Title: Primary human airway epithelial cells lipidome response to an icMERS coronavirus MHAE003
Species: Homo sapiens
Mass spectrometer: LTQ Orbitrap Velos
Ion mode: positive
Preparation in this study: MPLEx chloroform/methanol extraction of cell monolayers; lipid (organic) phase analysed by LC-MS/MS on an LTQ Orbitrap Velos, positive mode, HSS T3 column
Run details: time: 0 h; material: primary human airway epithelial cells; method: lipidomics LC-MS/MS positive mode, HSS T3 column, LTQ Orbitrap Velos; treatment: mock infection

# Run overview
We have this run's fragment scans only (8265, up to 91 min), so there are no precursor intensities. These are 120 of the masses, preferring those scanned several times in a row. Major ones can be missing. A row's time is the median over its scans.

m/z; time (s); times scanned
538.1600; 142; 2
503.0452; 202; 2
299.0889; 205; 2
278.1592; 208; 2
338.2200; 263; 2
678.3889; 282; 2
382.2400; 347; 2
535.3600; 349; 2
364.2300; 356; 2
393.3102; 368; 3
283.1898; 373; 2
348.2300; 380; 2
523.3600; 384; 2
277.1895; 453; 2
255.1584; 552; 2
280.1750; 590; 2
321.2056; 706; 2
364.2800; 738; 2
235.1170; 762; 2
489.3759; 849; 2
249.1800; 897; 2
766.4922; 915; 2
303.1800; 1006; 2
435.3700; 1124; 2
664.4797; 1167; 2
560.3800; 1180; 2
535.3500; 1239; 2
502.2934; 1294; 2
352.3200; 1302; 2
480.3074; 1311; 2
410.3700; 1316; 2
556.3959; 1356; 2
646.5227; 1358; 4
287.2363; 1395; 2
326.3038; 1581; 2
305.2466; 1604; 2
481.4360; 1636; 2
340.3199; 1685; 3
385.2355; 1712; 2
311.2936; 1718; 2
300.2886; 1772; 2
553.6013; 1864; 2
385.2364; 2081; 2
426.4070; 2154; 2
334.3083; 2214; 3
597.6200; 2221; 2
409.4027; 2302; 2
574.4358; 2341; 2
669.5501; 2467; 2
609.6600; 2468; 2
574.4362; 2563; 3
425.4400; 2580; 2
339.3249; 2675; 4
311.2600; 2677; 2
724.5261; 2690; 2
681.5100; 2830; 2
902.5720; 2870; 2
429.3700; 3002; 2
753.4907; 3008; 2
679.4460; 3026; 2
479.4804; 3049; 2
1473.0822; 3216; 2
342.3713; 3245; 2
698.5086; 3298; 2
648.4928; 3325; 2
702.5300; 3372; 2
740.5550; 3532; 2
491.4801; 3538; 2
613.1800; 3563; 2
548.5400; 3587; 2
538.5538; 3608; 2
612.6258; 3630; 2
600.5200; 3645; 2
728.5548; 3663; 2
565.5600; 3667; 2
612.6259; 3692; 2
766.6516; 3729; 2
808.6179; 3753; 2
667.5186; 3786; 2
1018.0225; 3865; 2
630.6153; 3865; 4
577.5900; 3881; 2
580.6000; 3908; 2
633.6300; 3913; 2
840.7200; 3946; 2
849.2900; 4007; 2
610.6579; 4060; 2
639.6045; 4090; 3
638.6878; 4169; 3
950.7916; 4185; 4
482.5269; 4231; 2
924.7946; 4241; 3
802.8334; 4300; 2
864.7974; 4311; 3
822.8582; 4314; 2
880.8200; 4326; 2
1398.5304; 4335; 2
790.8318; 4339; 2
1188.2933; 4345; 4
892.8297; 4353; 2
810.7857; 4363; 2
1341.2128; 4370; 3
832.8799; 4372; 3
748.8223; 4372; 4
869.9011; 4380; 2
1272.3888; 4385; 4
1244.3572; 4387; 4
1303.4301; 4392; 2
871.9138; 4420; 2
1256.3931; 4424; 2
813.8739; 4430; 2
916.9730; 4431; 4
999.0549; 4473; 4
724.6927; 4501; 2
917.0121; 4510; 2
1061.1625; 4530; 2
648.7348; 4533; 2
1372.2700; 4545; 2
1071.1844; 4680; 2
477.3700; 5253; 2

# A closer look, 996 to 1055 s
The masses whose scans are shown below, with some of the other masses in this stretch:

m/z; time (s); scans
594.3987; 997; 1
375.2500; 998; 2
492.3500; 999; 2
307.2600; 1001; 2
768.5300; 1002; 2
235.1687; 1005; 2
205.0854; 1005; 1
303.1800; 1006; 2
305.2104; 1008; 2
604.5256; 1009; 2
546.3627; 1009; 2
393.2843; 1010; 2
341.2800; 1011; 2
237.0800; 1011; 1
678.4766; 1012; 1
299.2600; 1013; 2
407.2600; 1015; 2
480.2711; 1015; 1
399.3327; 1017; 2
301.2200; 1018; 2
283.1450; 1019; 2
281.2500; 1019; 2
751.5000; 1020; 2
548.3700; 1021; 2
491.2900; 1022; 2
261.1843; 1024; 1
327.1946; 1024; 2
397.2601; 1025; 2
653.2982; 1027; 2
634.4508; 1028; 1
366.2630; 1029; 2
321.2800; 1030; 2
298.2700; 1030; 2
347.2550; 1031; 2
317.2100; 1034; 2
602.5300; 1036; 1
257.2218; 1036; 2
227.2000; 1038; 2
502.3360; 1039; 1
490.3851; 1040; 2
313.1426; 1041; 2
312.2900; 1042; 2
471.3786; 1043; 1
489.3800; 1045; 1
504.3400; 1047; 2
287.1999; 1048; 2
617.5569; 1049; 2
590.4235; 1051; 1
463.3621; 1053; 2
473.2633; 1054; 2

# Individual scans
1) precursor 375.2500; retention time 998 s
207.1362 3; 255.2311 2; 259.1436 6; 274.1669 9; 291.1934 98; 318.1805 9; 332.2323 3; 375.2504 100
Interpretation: Ion formula probably C21H36NaO4+. This ion alone may not settle the call. Estimated probability 0.57.

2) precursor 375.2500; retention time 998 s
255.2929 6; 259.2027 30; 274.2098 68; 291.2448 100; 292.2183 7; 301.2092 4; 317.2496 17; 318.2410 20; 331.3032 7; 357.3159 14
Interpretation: Ion formula probably C21H36NaO4+. This ion alone may not settle the call. Much of the strong signal is not assigned to this ion.

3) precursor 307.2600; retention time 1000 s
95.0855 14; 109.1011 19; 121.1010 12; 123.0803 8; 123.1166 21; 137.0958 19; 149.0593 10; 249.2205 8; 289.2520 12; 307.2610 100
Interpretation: Ion C20H35O2+, likely [M+H]+ of C20H34O2; structure open. Estimated probability 0.83.
Peaks: 95.0855 = C7H11+; 109.1011 = C8H13+; 121.1010 = C9H13+; 123.0803 = C8H11O+; 123.1166 = C9H15+; 137.0958 = C9H13O+; 249.2205 = C17H29O+ (C3H6O lost); 289.2520 = C20H33O+ (H2O lost); 307.2610 = C20H35O2+ (precursor)

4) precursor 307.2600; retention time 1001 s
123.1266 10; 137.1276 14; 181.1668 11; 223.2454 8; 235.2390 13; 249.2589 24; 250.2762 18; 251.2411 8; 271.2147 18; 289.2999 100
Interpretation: The ion is C20H35O2+. A better scan would help confirm this. Much of the strong signal is not assigned to this ion.

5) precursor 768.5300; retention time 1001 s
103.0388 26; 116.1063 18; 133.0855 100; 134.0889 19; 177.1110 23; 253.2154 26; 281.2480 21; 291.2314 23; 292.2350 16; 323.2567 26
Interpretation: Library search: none. No formula scored well. By mass alone: 103.0388 C4H7O3+.

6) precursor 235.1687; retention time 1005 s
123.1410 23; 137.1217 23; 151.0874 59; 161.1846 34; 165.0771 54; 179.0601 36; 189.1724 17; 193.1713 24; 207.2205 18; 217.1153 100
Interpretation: The ion is C15H23O2+. A better scan would help confirm this. Much of the strong signal is not assigned to this ion.

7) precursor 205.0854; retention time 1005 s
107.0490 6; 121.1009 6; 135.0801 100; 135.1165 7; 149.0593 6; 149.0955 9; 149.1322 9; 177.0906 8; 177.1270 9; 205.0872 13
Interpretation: Ion formula probably C12H13O3+. Estimated probability 0.71.
Peaks: 107.0490 = C7H7O+ (C5H6O2 lost); 121.1009 = C9H13+ (C3O3 lost); 135.0801 = C9H11O+ (C3H2O2 lost); 149.0593 = C9H9O2+ (C3H4O lost); 149.0955 = C10H13O+ (C2O2 lost); 177.0906 = C11H13O2+ (CO lost); 205.0872 = C12H13O3+ (precursor)

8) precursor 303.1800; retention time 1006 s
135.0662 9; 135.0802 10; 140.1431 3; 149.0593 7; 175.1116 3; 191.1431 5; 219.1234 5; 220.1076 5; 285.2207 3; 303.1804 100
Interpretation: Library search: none. Formula candidates: C16H23N4O2+ 0.42. By mass alone: 140.1431 C9H18N+.

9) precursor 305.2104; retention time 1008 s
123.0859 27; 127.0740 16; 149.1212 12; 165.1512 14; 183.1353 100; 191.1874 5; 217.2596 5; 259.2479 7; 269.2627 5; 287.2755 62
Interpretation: The ion is C19H29O3+. A better scan would help confirm this. Much of the strong signal is not assigned to this ion.

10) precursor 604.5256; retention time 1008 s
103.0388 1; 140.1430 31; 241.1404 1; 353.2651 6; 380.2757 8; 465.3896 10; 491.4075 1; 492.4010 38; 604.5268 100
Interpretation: Reads as inorganic or metal-containing ion. A better scan would help confirm this. Estimated probability 0.78.

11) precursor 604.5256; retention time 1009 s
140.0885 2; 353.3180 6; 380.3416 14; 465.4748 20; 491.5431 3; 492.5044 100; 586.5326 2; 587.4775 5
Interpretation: Reads as inorganic or metal-containing ion. A better scan would help confirm this. Estimated probability 0.78.

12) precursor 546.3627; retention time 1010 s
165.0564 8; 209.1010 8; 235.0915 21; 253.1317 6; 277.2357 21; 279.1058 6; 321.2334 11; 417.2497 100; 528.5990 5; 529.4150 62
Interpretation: Ion C28H52NO9+, likely [M+NH4]+ of C28H48O9; structure open. Estimated probability 0.92. Likely class: Benzene and substituted derivatives. A better scan would help confirm this.
Ranked candidates for C28H48O9 [M+NH4]+: CC(C)(C)CC(C)(C)c1ccc(OCCOCCOCCOCCOCCOCCOCC(=O)O)cc1 (in silico), p=0.19; other, p=0.81
Peaks: 209.1010 = C8H17O6+; 277.2357 = C15H33O4+; 279.1058 = C11H19O8+; 417.2497 = C21H37O8+

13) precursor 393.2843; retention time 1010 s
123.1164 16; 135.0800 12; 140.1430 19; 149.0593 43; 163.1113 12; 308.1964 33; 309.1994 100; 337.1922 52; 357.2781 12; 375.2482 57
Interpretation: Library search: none. No formula scored well. By mass alone: 140.1430 C9H18N+, 123.1164 C9H15+.

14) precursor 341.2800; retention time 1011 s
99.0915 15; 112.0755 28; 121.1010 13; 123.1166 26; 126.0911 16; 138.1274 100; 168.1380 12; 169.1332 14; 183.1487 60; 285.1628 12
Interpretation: Ion formula probably C19H37N2O3+. Estimated probability 0.63.
Peaks: 99.0915 = C5H11N2+; 112.0755 = C6H10NO+; 121.1010 = C9H13+; 123.1166 = C9H15+; 126.0911 = C7H12NO+; 138.1274 = C9H16N+; 168.1380 = C10H18NO+; 169.1332 = C9H17N2O+; 183.1487 = C10H19N2O+

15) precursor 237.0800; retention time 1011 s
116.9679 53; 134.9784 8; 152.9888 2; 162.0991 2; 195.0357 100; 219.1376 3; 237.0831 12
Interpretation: Reads as inorganic or metal-containing ion. Estimated probability 0.93.

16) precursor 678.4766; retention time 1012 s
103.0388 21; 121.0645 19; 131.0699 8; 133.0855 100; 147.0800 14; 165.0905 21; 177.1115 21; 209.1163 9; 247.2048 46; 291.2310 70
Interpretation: [M+NH4]+ of C35H64O11; a weak lead is CCCCCCCCCc1ccc(OCCOCCOCCOCCOCCOCCOCCOCCOCCOCCO)cc1 or something close to it. Estimated probability 0.52. Likely class: Phenol ethers.
Ranked candidates for C35H64O11 [M+NH4]+: CCCCCCCCCc1ccc(OCCOCCOCCOCCOCCOCCOCCOCCOCCOCCO)cc1, p=0.34; CC(C)CC(C)CC(C)c1ccc(OCCOCCOCCOCCOCCOCCOCCOCCOCCOCCO)cc1, p=0.06; CCC(C)CCC(CC)c1ccc(OCCOCCOCCOCCOCCOCCOCCOCCOCCOCCO)cc1, p=0.06; CCCCCCC(C)(C)c1ccc(OCCOCCOCCOCCOCCOCCOCCOCCOCCOCCO)cc1, p=0.04; CC(C)CCCCCCc1ccc(OCCOCCOCCOCCOCCOCCOCCOCCOCCOCCO)cc1, p=0.03; other, p=0.47
Peaks: 103.0388 = C4H7O3+; 121.0645 = C8H9O+; 131.0699 = C6H11O3+; 133.0855 = C6H13O3+; 147.0800 = C10H11O+; 165.0905 = C10H13O2+; 177.1115 = C8H17O4+; 209.1163 = C12H17O3+; 247.2048 = C17H27O+; 291.2310 = C19H31O2+

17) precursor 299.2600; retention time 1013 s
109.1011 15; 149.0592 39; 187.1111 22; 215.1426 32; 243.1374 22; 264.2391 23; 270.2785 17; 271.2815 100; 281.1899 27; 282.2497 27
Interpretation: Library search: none. No formula scored well. By mass alone: 109.1011 C8H13+.

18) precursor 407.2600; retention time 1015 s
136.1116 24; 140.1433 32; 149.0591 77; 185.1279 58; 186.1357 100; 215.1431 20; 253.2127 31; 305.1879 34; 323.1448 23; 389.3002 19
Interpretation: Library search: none. No formula scored well. By mass alone: 140.1433 C9H18N+, 136.1116 C9H14N+.

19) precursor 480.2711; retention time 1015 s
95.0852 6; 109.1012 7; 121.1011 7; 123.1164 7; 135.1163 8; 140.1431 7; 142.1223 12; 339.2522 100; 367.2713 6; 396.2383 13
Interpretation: Ion C22H43NO8P+, likely [M+H]+ of C22H42NO8P; structure open. Estimated probability 0.99. Likely class: Glycerophospholipids.
Ranked candidates for C22H42NO8P [M+H]+: CCCCCCC=CCCCCCCCC(=O)OCC(COP(=O)(O)OCCN)OC=O (in silico), p=0.05; other, p=0.95
Peaks: 95.0852 = C7H11+; 109.1012 = C8H13+; 121.1011 = C9H13+; 123.1164 = C9H15+; 135.1163 = C10H15+; 140.1431 = C9H18N+; 142.1223 = C8H16NO+; 339.2522 = C20H35O4+

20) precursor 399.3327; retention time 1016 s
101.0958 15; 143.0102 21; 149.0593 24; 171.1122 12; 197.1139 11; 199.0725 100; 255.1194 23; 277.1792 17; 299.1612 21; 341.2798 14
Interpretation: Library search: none. No formula scored well.

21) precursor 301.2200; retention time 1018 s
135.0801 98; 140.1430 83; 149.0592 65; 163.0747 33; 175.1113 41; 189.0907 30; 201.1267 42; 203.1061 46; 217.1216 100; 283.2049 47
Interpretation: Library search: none. No formula scored well.

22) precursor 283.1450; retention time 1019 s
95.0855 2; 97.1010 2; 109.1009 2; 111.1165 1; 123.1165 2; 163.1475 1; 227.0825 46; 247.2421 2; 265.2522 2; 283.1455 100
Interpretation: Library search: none. Formula candidates: C16H24ClO2+ 0.11. Losses from the precursor: C4H8 to 227.0825. By mass alone: 95.0855 C7H11+.

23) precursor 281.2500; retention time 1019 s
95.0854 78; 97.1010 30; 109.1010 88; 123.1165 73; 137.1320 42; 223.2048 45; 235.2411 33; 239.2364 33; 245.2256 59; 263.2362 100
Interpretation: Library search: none. No formula scored well.

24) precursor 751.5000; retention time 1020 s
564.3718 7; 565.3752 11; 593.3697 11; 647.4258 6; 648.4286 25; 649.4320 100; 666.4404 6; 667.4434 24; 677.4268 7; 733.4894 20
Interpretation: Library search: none. Formula candidates: C48H67N2O5+ 0.37. Losses from the precursor: H2O to 733.4894.

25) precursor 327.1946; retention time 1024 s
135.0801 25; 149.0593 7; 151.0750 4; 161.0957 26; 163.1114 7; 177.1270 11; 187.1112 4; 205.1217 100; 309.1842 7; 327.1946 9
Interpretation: The ion is C21H27O3+. Estimated probability 0.99.
Peaks: 135.0801 = C9H11O+; 149.0593 = C9H9O2+; 151.0750 = C9H11O2+; 161.0957 = C11H13O+; 163.1114 = C11H15O+; 177.1270 = C12H17O+; 187.1112 = C13H15O+; 205.1217 = C13H17O2+; 309.1842 = C21H25O2+ (H2O lost); 327.1946 = C21H27O3+ (precursor)

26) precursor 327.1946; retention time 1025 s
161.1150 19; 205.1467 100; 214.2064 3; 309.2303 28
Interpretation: The ion is C21H27O3+. A better scan would help confirm this. Much of the strong signal is not assigned to this ion.

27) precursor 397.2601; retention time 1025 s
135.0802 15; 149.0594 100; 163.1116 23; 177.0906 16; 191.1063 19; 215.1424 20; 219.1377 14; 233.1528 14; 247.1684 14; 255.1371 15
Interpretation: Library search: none. No formula scored well.

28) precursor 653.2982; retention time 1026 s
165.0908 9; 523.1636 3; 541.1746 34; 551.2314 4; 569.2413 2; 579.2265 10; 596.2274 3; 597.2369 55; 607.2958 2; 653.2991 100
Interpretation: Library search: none. Formula candidates: C29H49O16+ 0.82. Top candidate: [M+H]+ of C29H48O16. Assuming C29H49O16+: assigned ions: 597.2369 C25H41O16+, 579.2265 C25H39O15+, 551.2314 C24H39O14+, 541.1746 C21H33O16+, 523.1636 C21H31O15+, 165.0908 C10H13O2+. Losses from the precursor: C4H8 to 597.2369.

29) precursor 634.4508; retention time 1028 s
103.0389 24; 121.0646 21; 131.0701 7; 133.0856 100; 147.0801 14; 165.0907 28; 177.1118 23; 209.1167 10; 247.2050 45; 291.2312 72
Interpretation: [M+NH4]+ of C33H60O10; best candidate, uncertain: Nonoxynol-9, CCCCCCCCCc1ccc(OCCOCCOCCOCCOCCOCCOCCOCCOCCO)cc1. Estimated probability 0.65. Likely class: Phenol ethers.
Ranked candidates for C33H60O10 [M+NH4]+: Nonoxynol-9, CCCCCCCCCc1ccc(OCCOCCOCCOCCOCCOCCOCCOCCOCCO)cc1, p=0.65; CCC(C)CC(C)(CC)c1ccc(OCCOCCOCCOCCOCCOCCOCCOCCOCCO)cc1, p=0.06; CCC(C)CCC(CC)c1ccc(OCCOCCOCCOCCOCCOCCOCCOCCOCCO)cc1, p=0.05; CCCCCCC(C)(C)c1ccc(OCCOCCOCCOCCOCCOCCOCCOCCOCCO)cc1, p=0.04; other, p=0.20
Peaks: 103.0389 = C4H7O3+; 121.0646 = C8H9O+; 131.0701 = C6H11O3+; 133.0856 = C6H13O3+; 147.0801 = C10H11O+; 165.0907 = C10H13O2+; 177.1118 = C8H17O4+; 209.1167 = C12H17O3+; 247.2050 = C17H27O+; 291.2312 = C19H31O2+

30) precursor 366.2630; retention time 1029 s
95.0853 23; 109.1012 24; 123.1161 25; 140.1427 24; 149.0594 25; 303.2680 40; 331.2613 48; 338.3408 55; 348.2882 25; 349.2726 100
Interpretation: The ion is C21H36NO4+. A better scan would help confirm this.

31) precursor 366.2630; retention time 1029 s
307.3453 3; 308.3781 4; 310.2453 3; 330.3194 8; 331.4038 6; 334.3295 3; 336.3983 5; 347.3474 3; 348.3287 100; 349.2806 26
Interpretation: Ion formula probably C21H36NO4+. A better scan would help confirm this. Much of the strong signal is not assigned to this ion.

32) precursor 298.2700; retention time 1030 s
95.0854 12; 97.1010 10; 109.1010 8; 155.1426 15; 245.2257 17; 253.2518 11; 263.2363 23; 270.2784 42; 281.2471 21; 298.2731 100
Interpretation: Ion formula probably C18H36NO2+. Estimated probability 0.79.
Peaks: 95.0854 = C7H11+; 97.1010 = C7H13+; 109.1010 = C8H13+; 155.1426 = C10H19O+; 245.2257 = C18H29+ (2 H2O + NH3 lost); 253.2518 = C17H33O+ (CH3NO lost); 263.2363 = C18H31O+ (H2O + NH3 lost); 270.2784 = C17H36NO+ (CO lost); 281.2471 = C18H33O2+ (NH3 lost); 298.2731 = C18H36NO2+ (precursor)

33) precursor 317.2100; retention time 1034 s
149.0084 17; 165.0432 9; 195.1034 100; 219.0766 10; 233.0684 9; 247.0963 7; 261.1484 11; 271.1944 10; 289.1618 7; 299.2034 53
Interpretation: Ion formula probably C20H29O3+.

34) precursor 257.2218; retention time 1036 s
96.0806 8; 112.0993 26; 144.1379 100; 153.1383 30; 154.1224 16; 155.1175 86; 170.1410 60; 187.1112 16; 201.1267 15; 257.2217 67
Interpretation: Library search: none. Formula candidates: C14H29N2O2+ 0.18. By mass alone: 153.1383 C9H17N2+, 96.0806 C6H10N+.

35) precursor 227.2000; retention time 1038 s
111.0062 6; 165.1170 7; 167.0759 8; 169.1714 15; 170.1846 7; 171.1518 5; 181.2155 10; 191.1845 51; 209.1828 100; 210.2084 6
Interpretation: The ion is C14H27O2+. A better scan would help confirm this. Much of the strong signal is not assigned to this ion.

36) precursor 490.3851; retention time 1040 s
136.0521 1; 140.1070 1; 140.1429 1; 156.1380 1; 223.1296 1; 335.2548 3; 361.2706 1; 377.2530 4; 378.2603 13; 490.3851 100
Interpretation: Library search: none. No formula scored well. By mass alone: 140.1429 C9H18N+, 140.1070 C8H14NO+.

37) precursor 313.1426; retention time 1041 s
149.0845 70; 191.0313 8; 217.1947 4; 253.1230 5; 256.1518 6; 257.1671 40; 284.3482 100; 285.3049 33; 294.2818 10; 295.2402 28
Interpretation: The ion is C19H21O4+. A better scan would help confirm this. Much of the strong signal is not assigned to this ion.

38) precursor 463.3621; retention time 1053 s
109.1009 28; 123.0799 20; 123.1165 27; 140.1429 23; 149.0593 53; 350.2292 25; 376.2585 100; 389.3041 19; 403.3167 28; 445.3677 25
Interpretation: Ion formula probably C26H47N4O3+. Estimated probability 0.80.
Peaks: 109.1009 = C8H13+; 123.0799 = C8H11O+; 123.1165 = C9H15+; 140.1429 = C9H18N+; 149.0593 = C9H9O2+; 350.2292 = C18H30N4O3+•; 376.2585 = C21H34N3O3+ (C5H13N lost); 403.3167 = C24H41N3O2+•

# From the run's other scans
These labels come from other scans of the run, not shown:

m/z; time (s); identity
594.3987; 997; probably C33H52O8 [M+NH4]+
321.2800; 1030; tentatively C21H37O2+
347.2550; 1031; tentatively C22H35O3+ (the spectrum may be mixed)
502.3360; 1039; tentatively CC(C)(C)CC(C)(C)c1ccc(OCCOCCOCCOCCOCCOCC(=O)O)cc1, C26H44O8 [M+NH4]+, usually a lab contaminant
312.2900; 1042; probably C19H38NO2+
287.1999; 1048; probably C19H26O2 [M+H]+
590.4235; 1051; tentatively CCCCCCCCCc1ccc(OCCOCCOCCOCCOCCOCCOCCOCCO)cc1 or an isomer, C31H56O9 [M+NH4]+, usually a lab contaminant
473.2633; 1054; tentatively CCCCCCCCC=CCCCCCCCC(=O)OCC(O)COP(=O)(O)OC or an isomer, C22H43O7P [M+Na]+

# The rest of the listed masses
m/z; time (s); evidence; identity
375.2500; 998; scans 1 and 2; tentatively C21H36NaO4+
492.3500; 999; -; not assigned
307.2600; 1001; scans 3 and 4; probably C20H34O2 [M+H]+
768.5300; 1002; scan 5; not assigned
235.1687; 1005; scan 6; probably C15H23O2+ (the spectrum may be mixed)
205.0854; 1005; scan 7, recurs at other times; tentatively C12H13O3+ (perhaps background, or a peak's tail)
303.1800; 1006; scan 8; not assigned
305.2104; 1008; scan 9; probably C19H29O3+ (the spectrum may be mixed)
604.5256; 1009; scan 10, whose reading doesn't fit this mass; not assigned
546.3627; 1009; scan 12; probably C28H48O9 [M+NH4]+
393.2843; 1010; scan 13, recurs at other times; not assigned (perhaps background, or a peak's tail)
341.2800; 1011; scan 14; tentatively C19H37N2O3+
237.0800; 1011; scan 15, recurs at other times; probably an inorganic or metal-containing ion (perhaps background, or a peak's tail)
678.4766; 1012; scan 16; tentatively CCCCCCCCCc1ccc(OCCOCCOCCOCCOCCOCCOCCOCCOCCOCCO)cc1 or an isomer, C35H64O11 [M+NH4]+, usually a lab contaminant
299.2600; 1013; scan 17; not assigned
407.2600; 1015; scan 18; not assigned
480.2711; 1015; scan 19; probably C22H42NO8P [M+H]+
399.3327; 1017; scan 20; not assigned
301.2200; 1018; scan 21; not assigned
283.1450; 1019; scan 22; not assigned
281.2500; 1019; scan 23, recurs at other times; not assigned (perhaps background, or a peak's tail)
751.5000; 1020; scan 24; not assigned
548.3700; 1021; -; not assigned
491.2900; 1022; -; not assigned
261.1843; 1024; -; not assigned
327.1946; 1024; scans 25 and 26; C21H27O3+
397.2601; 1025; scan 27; not assigned
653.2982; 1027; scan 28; not assigned
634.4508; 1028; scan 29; tentatively Nonoxynol-9, C33H60O10 [M+NH4]+, usually a lab contaminant
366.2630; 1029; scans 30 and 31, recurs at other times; probably C21H36NO4+ (perhaps background, or a peak's tail)
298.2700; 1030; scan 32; tentatively C18H36NO2+
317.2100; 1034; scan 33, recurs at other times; tentatively C20H29O3+ (perhaps background, or a peak's tail)
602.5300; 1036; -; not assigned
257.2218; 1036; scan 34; not assigned
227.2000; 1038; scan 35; probably C14H27O2+ (the spectrum may be mixed)
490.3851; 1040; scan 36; not assigned
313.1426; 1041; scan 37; probably C19H21O4+ (the spectrum may be mixed)
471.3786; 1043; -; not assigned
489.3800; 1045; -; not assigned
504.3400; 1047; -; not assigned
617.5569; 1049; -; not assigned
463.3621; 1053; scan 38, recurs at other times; tentatively C26H47N4O3+ (perhaps background, or a peak's tail)